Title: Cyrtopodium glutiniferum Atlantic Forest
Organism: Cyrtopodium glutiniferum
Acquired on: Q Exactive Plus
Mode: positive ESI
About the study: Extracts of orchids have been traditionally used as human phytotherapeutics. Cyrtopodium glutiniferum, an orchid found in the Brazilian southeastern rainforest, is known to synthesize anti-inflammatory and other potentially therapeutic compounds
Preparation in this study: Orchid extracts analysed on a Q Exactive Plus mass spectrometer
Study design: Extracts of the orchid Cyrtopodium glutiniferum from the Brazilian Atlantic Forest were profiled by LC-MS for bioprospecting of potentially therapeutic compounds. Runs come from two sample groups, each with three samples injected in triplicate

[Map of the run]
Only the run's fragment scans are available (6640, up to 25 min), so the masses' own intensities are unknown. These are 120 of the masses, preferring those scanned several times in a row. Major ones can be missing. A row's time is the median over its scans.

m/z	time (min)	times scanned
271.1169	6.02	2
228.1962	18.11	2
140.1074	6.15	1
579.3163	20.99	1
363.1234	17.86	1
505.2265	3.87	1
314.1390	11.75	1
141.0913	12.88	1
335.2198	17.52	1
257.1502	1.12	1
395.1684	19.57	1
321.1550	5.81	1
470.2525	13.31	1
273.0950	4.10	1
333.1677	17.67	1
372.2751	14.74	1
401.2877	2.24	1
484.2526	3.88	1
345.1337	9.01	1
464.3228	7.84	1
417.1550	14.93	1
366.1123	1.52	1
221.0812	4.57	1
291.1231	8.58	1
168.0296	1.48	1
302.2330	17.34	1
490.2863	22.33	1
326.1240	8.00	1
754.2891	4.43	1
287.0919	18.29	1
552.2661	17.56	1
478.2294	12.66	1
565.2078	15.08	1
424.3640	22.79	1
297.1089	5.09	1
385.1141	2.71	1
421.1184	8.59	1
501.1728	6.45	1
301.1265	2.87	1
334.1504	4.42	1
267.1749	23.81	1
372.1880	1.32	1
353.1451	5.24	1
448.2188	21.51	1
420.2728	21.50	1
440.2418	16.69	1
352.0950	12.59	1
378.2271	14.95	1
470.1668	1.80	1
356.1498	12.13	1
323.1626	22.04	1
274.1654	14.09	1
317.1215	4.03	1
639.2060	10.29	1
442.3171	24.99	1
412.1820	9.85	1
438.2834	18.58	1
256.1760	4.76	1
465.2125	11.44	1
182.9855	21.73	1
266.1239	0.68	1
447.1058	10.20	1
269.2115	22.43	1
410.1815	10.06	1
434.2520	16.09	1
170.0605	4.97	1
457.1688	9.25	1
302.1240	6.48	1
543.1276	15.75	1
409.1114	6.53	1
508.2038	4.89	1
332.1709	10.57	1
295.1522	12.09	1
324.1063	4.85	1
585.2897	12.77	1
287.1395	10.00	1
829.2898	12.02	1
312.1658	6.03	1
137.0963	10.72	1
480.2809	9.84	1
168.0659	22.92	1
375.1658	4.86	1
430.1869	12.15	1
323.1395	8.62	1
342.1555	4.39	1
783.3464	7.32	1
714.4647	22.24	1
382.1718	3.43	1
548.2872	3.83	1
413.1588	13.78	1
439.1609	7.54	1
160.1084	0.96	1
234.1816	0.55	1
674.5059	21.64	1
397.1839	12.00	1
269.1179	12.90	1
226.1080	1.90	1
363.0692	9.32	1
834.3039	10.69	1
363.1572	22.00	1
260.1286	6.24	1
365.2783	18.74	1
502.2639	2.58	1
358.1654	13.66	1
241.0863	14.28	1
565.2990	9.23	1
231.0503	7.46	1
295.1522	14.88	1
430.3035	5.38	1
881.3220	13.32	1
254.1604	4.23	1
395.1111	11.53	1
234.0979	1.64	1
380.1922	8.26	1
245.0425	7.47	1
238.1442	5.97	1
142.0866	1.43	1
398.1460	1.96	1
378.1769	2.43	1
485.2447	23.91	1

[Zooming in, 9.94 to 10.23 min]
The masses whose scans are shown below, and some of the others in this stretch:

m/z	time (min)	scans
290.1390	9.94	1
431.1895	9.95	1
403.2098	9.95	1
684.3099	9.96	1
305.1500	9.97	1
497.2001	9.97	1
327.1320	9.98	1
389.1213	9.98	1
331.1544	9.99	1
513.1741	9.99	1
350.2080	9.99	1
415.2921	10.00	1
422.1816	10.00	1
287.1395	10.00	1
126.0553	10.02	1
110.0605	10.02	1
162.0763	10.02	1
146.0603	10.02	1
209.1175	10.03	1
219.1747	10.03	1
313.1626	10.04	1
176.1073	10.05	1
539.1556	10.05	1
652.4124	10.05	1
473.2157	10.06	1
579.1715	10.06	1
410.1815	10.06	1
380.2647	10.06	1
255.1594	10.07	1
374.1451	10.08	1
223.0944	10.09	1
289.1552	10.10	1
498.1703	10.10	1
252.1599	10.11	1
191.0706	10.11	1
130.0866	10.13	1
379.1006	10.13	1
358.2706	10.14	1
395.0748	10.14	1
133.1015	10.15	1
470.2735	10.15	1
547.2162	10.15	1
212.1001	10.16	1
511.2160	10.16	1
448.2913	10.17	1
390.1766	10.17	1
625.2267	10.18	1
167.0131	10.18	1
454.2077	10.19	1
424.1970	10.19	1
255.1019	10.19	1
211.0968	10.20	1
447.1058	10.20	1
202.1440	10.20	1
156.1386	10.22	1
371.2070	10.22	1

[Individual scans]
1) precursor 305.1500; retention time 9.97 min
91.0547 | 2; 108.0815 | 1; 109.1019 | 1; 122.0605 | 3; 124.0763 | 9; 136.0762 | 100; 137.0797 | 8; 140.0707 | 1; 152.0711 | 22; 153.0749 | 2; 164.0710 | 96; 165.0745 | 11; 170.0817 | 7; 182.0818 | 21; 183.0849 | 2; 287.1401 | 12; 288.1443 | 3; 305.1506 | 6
Composition C16H21N2O4+; not identified further. (p = 1.00).
Peak assignments:
124.0763 C7H10NO+
136.0762 C8H10NO+
152.0711 C8H10NO2+
164.0710 C9H10NO2+
170.0817 C8H12NO3+
182.0818 C9H12NO3+
287.1401 C16H19N2O3+ loss of H2O
305.1506 precursor

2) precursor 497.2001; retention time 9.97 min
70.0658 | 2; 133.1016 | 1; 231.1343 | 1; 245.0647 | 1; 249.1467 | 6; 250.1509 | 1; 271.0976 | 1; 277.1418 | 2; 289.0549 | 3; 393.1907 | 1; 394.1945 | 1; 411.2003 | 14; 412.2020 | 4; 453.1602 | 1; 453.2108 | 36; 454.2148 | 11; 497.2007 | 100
Ion C22H34NaO11+, likely [M+Na]+ of C22H34O11; structure open. (p = 0.97).
Peak assignments:
249.1467 C13H22NaO3+
277.1418 C14H22NaO4+
289.0549 C9H14NaO9+
411.2003 C19H32NaO8+ loss of C3H2O3
453.2108 C21H34NaO9+ loss of CO2
497.2007 precursor

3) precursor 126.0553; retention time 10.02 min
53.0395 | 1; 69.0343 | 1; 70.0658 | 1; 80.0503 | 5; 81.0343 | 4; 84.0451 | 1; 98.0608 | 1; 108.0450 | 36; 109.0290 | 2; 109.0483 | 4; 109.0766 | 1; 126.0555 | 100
Composition C6H8NO2+; not identified further. (p = 1.00).
Peak assignments:
80.0503 C5H6N+ loss of CH2O2
81.0343 C5H5O+ loss of CH3NO
108.0450 C6H6NO+ loss of H2O
109.0290 C6H5O2+ loss of NH3
126.0555 precursor

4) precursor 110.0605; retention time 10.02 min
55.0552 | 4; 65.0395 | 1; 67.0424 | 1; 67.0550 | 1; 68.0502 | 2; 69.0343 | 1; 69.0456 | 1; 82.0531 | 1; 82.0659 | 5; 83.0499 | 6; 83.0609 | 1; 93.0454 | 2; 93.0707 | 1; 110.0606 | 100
Composition C6H8NO+; not identified further. (p = 0.95).
Peak assignments:
55.0552 C4H7+ loss of C2HNO
65.0395 C5H5+ loss of CH3NO
67.0550 C5H7+ loss of HNCO
68.0502 C4H6N+ loss of C2H2O
69.0343 C4H5O+ loss of C2H3N
82.0659 C5H8N+ loss of CO
83.0499 C5H7O+ loss of HCN
110.0606 precursor

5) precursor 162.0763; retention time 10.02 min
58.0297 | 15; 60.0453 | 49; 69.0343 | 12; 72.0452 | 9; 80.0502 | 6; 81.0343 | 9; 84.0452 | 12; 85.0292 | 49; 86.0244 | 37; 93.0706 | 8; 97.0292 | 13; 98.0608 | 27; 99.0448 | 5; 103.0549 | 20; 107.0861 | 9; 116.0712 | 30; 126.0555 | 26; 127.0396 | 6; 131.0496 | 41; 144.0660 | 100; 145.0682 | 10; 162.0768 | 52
Composition C6H12NO4+; not identified further. (p = 1.00).
Peak assignments:
58.0297 C2H4NO+
60.0453 C2H6NO+
69.0343 C4H5O+ loss of C2H7NO3
72.0452 C3H6NO+ loss of C3H6O3
80.0502 C5H6N+
81.0343 C5H5O+
84.0452 C4H6NO+ loss of C2H6O3
85.0292 C4H5O2+ loss of C2H7NO2
86.0244 C3H4NO2+ loss of C3H8O2
97.0292 C5H5O2+
98.0608 C5H8NO+ loss of CH2O2 + H2O
99.0448 C5H7O2+ loss of CH5NO2
116.0712 C5H10NO2+ loss of CH2O2
126.0555 C6H8NO2+ loss of 2 H2O
127.0396 C6H7O3+ loss of H2O + NH3
144.0660 C6H10NO3+ loss of H2O
162.0768 precursor
Possible structures (probability):
2-amino-3,4,5,6-tetrahydroxyhexanal, NC(C=O)C(O)C(O)C(O)CO as [M+H-H2O]+, p=0.11
Glucosamine, NC1C(O)OC(CO)C(O)C1O as [M+H-H2O]+, p=0.05
3-amino-2,3-dideoxy-scyllo-inosose, NC1CC(=O)C(O)C(O)C1O as [M+H]+, p=0.03
not listed, p=0.81

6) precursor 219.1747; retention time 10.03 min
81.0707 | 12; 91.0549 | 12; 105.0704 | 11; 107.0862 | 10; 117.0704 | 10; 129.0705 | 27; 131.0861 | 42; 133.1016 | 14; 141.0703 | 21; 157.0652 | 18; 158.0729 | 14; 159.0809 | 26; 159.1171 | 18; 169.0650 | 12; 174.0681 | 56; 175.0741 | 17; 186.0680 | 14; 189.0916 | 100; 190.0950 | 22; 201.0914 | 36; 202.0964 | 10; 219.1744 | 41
Composition C15H23O+; not identified further. Much of the strong signal is not assigned to this ion.

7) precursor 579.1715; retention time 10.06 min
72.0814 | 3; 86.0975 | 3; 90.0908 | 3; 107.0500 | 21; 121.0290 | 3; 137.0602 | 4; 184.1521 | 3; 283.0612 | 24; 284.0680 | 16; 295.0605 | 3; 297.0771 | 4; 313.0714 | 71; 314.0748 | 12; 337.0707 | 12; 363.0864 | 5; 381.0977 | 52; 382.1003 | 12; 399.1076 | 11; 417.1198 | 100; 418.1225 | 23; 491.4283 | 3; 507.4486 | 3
C27H30O14, [M+H]+: c1(-c2cc(=O)c3c(O)cc(OC4OC(C)C(O)C(O)C4O)c(C4OC(CO)C(O)C(O)C4O)c3o2)ccc(O)cc1 or an isomer (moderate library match).
Peak assignments:
121.0290 C7H5O2+
283.0612 C16H11O5+
297.0771 C17H13O5+
313.0714 C17H13O6+
381.0977 C21H17O7+
417.1198 C21H21O9+

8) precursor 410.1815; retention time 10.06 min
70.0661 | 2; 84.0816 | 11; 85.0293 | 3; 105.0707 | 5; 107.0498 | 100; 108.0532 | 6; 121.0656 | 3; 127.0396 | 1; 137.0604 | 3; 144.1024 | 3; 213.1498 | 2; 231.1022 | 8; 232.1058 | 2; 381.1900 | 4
Ion C20H28NO8+, likely [M+NH4]+ of C20H24O8; structure open. (p = 0.97).
Peak assignments:
105.0707 C8H9+
107.0498 C7H7O+
231.1022 C14H15O3+

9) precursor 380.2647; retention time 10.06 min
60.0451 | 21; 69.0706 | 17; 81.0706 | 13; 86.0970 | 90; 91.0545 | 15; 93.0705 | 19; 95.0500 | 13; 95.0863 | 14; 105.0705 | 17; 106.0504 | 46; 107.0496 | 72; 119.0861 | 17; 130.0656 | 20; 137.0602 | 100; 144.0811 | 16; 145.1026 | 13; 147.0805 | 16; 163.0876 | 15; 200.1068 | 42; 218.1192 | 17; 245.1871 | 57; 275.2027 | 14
Best ion formula, uncertain: C18H38NO7+. Another ion of the same compound would help confirm this. (p = 0.88).
Peak assignments:
69.0706 C5H9+
81.0706 C6H9+
91.0545 C7H7+
93.0705 C7H9+
95.0500 C6H7O+
95.0863 C7H11+
105.0705 C8H9+
107.0496 C7H7O+
119.0861 C9H11+
137.0602 C8H9O2+
145.1026 C11H13+
147.0805 C10H11O+

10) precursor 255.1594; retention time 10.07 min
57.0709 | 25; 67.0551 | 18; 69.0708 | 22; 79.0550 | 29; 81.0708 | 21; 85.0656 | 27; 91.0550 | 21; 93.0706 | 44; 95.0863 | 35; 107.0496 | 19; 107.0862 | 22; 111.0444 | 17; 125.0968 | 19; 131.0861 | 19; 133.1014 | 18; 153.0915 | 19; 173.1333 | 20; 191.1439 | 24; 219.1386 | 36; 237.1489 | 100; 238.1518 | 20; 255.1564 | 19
Ion C14H23O4+, likely [M+H]+ of C14H22O4; structure open. (p = 0.80).
Peak assignments:
57.0709 C4H9+
67.0551 C5H7+
69.0708 C5H9+
79.0550 C6H7+
81.0708 C6H9+
85.0656 C5H9O+
91.0550 C7H7+
93.0706 C7H9+
95.0863 C7H11+
107.0496 C7H7O+
107.0862 C8H11+
111.0444 C6H7O2+
125.0968 C8H13O+
131.0861 C10H11+
133.1014 C10H13+
153.0915 C9H13O2+
173.1333 C13H17+
191.1439 C13H19O+ loss of CH2O2 + H2O
219.1386 C14H19O2+ loss of 2 H2O
237.1489 C14H21O3+ loss of H2O

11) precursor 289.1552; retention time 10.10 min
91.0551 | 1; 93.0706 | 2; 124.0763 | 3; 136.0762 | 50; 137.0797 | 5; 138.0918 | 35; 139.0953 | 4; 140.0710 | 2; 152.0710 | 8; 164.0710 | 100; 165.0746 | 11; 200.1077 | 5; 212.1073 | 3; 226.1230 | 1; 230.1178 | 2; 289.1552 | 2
Composition C16H21N2O3+; not identified further. (p = 1.00).
Peak assignments:
136.0762 C8H10NO+
138.0918 C8H12NO+
152.0710 C8H10NO2+
164.0710 C9H10NO2+
200.1077 C13H14NO+ loss of C3H7NO2
289.1552 precursor

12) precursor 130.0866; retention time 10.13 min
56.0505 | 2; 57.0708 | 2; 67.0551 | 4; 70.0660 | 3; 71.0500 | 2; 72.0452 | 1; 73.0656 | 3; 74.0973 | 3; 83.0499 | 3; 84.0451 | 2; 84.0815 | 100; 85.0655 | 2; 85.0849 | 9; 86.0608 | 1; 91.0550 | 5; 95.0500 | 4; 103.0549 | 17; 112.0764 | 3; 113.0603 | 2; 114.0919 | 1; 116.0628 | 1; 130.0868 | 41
Composition C6H12NO2+; not identified further. Possibly formed in the source. (p = 1.00).
Peak assignments:
84.0815 C5H10N+ loss of CH2O2
130.0868 precursor

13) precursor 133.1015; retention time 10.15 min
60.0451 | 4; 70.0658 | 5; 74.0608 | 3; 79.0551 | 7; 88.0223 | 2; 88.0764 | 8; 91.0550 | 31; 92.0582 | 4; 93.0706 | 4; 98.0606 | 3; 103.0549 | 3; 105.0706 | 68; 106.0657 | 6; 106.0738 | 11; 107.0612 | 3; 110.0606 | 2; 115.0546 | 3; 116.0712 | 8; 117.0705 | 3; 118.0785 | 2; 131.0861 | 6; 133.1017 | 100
Composition C10H13+; not identified further. (p = 1.00).
Peak assignments:
79.0551 C6H7+ loss of C4H6
91.0550 C7H7+ loss of C3H6
93.0706 C7H9+ loss of C3H4
103.0549 C8H7+ loss of C2H6
105.0706 C8H9+ loss of C2H4
117.0705 C9H9+ loss of CH4
133.1017 precursor

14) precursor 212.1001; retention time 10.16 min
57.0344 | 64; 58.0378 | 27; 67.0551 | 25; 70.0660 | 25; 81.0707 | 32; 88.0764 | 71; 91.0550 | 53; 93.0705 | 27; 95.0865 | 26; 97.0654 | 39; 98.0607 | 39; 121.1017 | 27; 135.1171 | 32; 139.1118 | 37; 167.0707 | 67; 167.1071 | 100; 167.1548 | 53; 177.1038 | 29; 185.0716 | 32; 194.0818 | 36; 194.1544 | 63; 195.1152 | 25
Fragments with one fitting formula: 98.0607 C5H8NO+, 88.0764 C4H10NO+. No formula scored well. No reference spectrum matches.

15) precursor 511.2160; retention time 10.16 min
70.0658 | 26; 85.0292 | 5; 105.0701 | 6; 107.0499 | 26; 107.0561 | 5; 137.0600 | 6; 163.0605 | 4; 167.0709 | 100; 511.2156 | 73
Fragments with one fitting formula: 107.0499 C7H7O+, 105.0701 C8H9+, 85.0292 C4H5O2+, 70.0658 C4H8N+. No formula scored well. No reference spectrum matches.

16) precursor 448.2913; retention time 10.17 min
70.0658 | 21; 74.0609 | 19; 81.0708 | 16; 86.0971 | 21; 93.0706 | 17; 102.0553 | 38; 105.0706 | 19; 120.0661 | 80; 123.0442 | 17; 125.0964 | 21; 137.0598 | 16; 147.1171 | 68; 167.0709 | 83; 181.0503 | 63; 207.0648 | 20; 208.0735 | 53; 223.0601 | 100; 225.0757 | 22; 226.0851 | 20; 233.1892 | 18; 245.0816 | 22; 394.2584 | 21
Ion C22H42NO8+, likely [M+H]+ of C22H41NO8; structure open. This scan alone may not settle the call. (p = 0.77).
Peak assignments:
70.0658 C4H8N+
74.0609 C3H8NO+
81.0708 C6H9+
86.0971 C5H12N+
93.0706 C7H9+
102.0553 C4H8NO2+
105.0706 C8H9+
120.0661 C4H10NO3+
123.0442 C7H7O2+
125.0964 C8H13O+
137.0598 C8H9O2+
147.1171 C11H15+
167.0709 C9H11O3+
181.0503 C9H9O4+
208.0735 C11H12O4+•
226.0851 C11H14O5+•
245.0816 C14H13O4+

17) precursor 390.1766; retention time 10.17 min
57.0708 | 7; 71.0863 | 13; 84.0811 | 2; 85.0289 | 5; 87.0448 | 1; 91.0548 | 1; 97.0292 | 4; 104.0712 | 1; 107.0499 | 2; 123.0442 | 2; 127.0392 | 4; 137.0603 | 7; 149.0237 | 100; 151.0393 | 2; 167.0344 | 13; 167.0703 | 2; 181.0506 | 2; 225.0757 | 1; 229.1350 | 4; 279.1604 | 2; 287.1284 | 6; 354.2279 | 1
Ion C17H28NO9+, likely [M+NH4]+ of C17H24O9; structure open. (p = 0.78).
Peak assignments:
57.0708 C4H9+
71.0863 C5H11+
85.0289 C4H5O2+
127.0392 C6H7O3+
137.0603 C8H9O2+
149.0237 C8H5O3+
167.0344 C8H7O4+

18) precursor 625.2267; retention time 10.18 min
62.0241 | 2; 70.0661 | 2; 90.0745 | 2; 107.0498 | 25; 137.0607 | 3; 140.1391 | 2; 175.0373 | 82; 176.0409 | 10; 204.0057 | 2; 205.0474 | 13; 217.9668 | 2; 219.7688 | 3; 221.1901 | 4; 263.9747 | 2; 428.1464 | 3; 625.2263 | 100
Ion C31H38NaO12+, likely [M+Na]+ of C31H38O12; structure open. This scan alone may not settle the call. (p = 0.89).
Peak assignments:
107.0498 C7H7O+
175.0373 C8H8NaO3+
205.0474 C9H10NaO4+
625.2263 precursor

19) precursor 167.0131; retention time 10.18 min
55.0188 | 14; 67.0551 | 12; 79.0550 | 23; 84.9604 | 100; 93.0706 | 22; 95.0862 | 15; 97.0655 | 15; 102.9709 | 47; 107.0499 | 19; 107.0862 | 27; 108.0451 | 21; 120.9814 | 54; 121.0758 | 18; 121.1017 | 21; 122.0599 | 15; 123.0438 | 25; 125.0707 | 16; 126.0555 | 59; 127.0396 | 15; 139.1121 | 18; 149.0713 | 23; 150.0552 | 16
No formula scored well. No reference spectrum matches.

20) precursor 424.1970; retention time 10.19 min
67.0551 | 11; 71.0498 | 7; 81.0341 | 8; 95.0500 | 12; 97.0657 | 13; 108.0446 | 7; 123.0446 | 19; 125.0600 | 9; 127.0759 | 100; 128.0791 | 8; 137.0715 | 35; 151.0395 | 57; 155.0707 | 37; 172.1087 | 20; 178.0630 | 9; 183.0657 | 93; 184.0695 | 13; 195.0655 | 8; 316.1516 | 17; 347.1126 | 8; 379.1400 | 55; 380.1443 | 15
Precursor loses C2H7N to 379.1400. Fragments with one fitting formula: 172.1087 C7H14N3O2+, 155.0707 C8H11O3+, 151.0395 C8H7O3+, 137.0715 C7H9N2O+, 127.0759 C7H11O2+, 125.0600 C7H9O2+, 123.0446 C7H7O2+, 108.0446 C6H6NO+, 97.0657 C6H9O+, 95.0500 C6H7O+, 81.0341 C5H5O+, 71.0498 C4H7O+. No formula scored well. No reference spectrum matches.

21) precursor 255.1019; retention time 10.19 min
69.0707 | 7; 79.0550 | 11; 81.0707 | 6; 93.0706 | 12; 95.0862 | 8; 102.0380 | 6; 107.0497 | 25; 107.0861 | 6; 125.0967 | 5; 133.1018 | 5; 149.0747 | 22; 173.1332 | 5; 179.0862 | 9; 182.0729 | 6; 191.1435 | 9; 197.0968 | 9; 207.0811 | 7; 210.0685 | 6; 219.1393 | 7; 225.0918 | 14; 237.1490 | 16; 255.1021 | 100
Composition C16H15O3+; not identified further. This scan alone may not settle the call. (p = 0.92).
Peak assignments:
69.0707 C5H9+
79.0550 C6H7+
81.0707 C6H9+
93.0706 C7H9+
107.0497 C7H7O+
107.0861 C8H11+
179.0862 C14H11+ loss of C2H4O3
182.0729 C13H10O+•
197.0968 C14H13O+ loss of C2H2O2
207.0811 C15H11O+ loss of CH4O2
210.0685 C14H10O2+•
225.0918 C15H13O2+ loss of CH2O
255.1021 precursor

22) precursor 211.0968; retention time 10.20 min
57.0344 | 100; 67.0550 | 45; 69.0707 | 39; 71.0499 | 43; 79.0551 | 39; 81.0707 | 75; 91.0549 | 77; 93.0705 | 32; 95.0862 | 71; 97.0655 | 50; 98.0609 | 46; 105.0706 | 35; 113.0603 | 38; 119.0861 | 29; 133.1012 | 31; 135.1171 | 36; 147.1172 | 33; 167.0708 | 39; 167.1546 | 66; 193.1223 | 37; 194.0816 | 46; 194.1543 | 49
Ion C11H15O4+, likely [M+H]+ of C11H14O4; structure open. (p = 0.73).
Peak assignments:
57.0344 C3H5O+
67.0550 C5H7+
69.0707 C5H9+
71.0499 C4H7O+
79.0551 C6H7+
81.0707 C6H9+
91.0549 C7H7+
93.0705 C7H9+
95.0862 C7H11+
97.0655 C6H9O+
105.0706 C8H9+
113.0603 C6H9O2+ loss of C5H6O2
119.0861 C9H11+ loss of C2H4O4
133.1012 C10H13+ loss of CH2O4
167.0708 C9H11O3+ loss of C2H4O

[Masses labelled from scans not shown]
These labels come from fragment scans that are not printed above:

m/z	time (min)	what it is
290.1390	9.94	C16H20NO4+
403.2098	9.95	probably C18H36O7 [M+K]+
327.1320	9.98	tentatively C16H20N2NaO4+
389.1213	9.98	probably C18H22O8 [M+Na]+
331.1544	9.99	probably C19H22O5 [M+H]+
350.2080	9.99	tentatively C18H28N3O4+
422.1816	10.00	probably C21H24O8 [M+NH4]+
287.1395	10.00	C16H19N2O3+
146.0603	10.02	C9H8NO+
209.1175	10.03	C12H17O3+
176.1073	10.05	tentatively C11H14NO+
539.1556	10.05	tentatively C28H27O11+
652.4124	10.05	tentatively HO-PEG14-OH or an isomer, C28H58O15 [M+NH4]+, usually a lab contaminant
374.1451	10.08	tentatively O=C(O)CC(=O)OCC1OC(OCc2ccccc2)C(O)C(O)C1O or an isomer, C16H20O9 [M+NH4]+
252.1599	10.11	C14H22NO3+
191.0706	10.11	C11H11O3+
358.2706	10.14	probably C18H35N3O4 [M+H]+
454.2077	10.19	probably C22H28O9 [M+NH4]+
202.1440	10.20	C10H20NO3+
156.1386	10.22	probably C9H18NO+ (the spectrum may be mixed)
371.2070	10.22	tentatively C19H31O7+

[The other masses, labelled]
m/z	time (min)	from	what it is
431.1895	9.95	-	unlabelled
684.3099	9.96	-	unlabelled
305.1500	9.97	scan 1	C16H21N2O4+
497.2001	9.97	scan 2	probably C22H34O11 [M+Na]+
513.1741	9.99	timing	probably [M+K]+ of the molecule that gives 497.2001 (C22H34O11)
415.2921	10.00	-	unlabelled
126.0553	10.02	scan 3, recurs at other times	C6H8NO2+ (perhaps background, or a peak's tail)
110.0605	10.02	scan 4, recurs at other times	C6H8NO+ (perhaps background, or a peak's tail)
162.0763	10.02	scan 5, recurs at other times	C6H12NO4+ (perhaps background, or a peak's tail)
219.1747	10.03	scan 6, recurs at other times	probably C15H23O+ (the spectrum may be mixed) (perhaps background, or a peak's tail)
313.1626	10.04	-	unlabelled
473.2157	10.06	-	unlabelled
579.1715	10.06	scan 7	tentatively CC1OC(Oc2cc(O)c3c(=O)cc(-c4ccc(O)cc4)oc3c2C2OC(CO)C(O)C(O)C2O)C(O)C(O)C1O or an isomer, C27H30O14 [M+H]+
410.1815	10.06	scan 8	probably C20H24O8 [M+NH4]+
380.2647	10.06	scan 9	tentatively C18H38NO7+
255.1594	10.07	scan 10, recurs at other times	probably C14H22O4 [M+H]+ (perhaps background, or a peak's tail)
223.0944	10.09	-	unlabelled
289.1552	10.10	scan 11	C16H21N2O3+
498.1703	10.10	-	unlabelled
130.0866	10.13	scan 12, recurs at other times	C6H12NO2+ (perhaps background, or a peak's tail)
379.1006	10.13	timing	probably [M+Na]+ of the molecule that gives 374.1451 (tentatively O=C(O)CC(=O)OCC1OC(OCc2ccccc2)C(O)C(O)C1O or an isomer)
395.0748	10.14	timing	probably [M+K]+ of the molecule that gives 374.1451 (tentatively O=C(O)CC(=O)OCC1OC(OCc2ccccc2)C(O)C(O)C1O or an isomer)
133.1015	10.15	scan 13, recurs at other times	C10H13+ (perhaps background, or a peak's tail)
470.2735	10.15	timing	probably [M+Na]+ of the molecule that gives 448.2913 (C22H41NO8)
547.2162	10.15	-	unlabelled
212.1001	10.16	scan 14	unlabelled
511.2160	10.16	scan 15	unlabelled
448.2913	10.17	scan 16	probably C22H41NO8 [M+H]+
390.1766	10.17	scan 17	probably C17H24O9 [M+NH4]+
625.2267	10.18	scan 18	probably C31H38O12 [M+Na]+
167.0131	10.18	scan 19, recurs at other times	unlabelled (perhaps background, or a peak's tail)
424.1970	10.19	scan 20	unlabelled
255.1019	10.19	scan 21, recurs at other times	probably C16H15O3+ (perhaps background, or a peak's tail)
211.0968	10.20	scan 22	probably C11H14O4 [M+H]+
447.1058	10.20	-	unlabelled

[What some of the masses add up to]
- At 9.97 min, 2 masses probably come from one molecule, C22H34O11: 497.2001 [M+Na]+ and 513.1741 [M+K]+.
- At 10.08 min, 3 masses probably come from one molecule, tentatively O=C(O)CC(=O)OCC1OC(OCc2ccccc2)C(O)C(O)C1O or an isomer (C16H20O9): 374.1451 [M+NH4]+, 379.1006 [M+Na]+ and 395.0748 [M+K]+.
- At 10.17 min, 2 masses probably come from one molecule, C22H41NO8: 448.2913 [M+H]+ and 470.2735 [M+Na]+.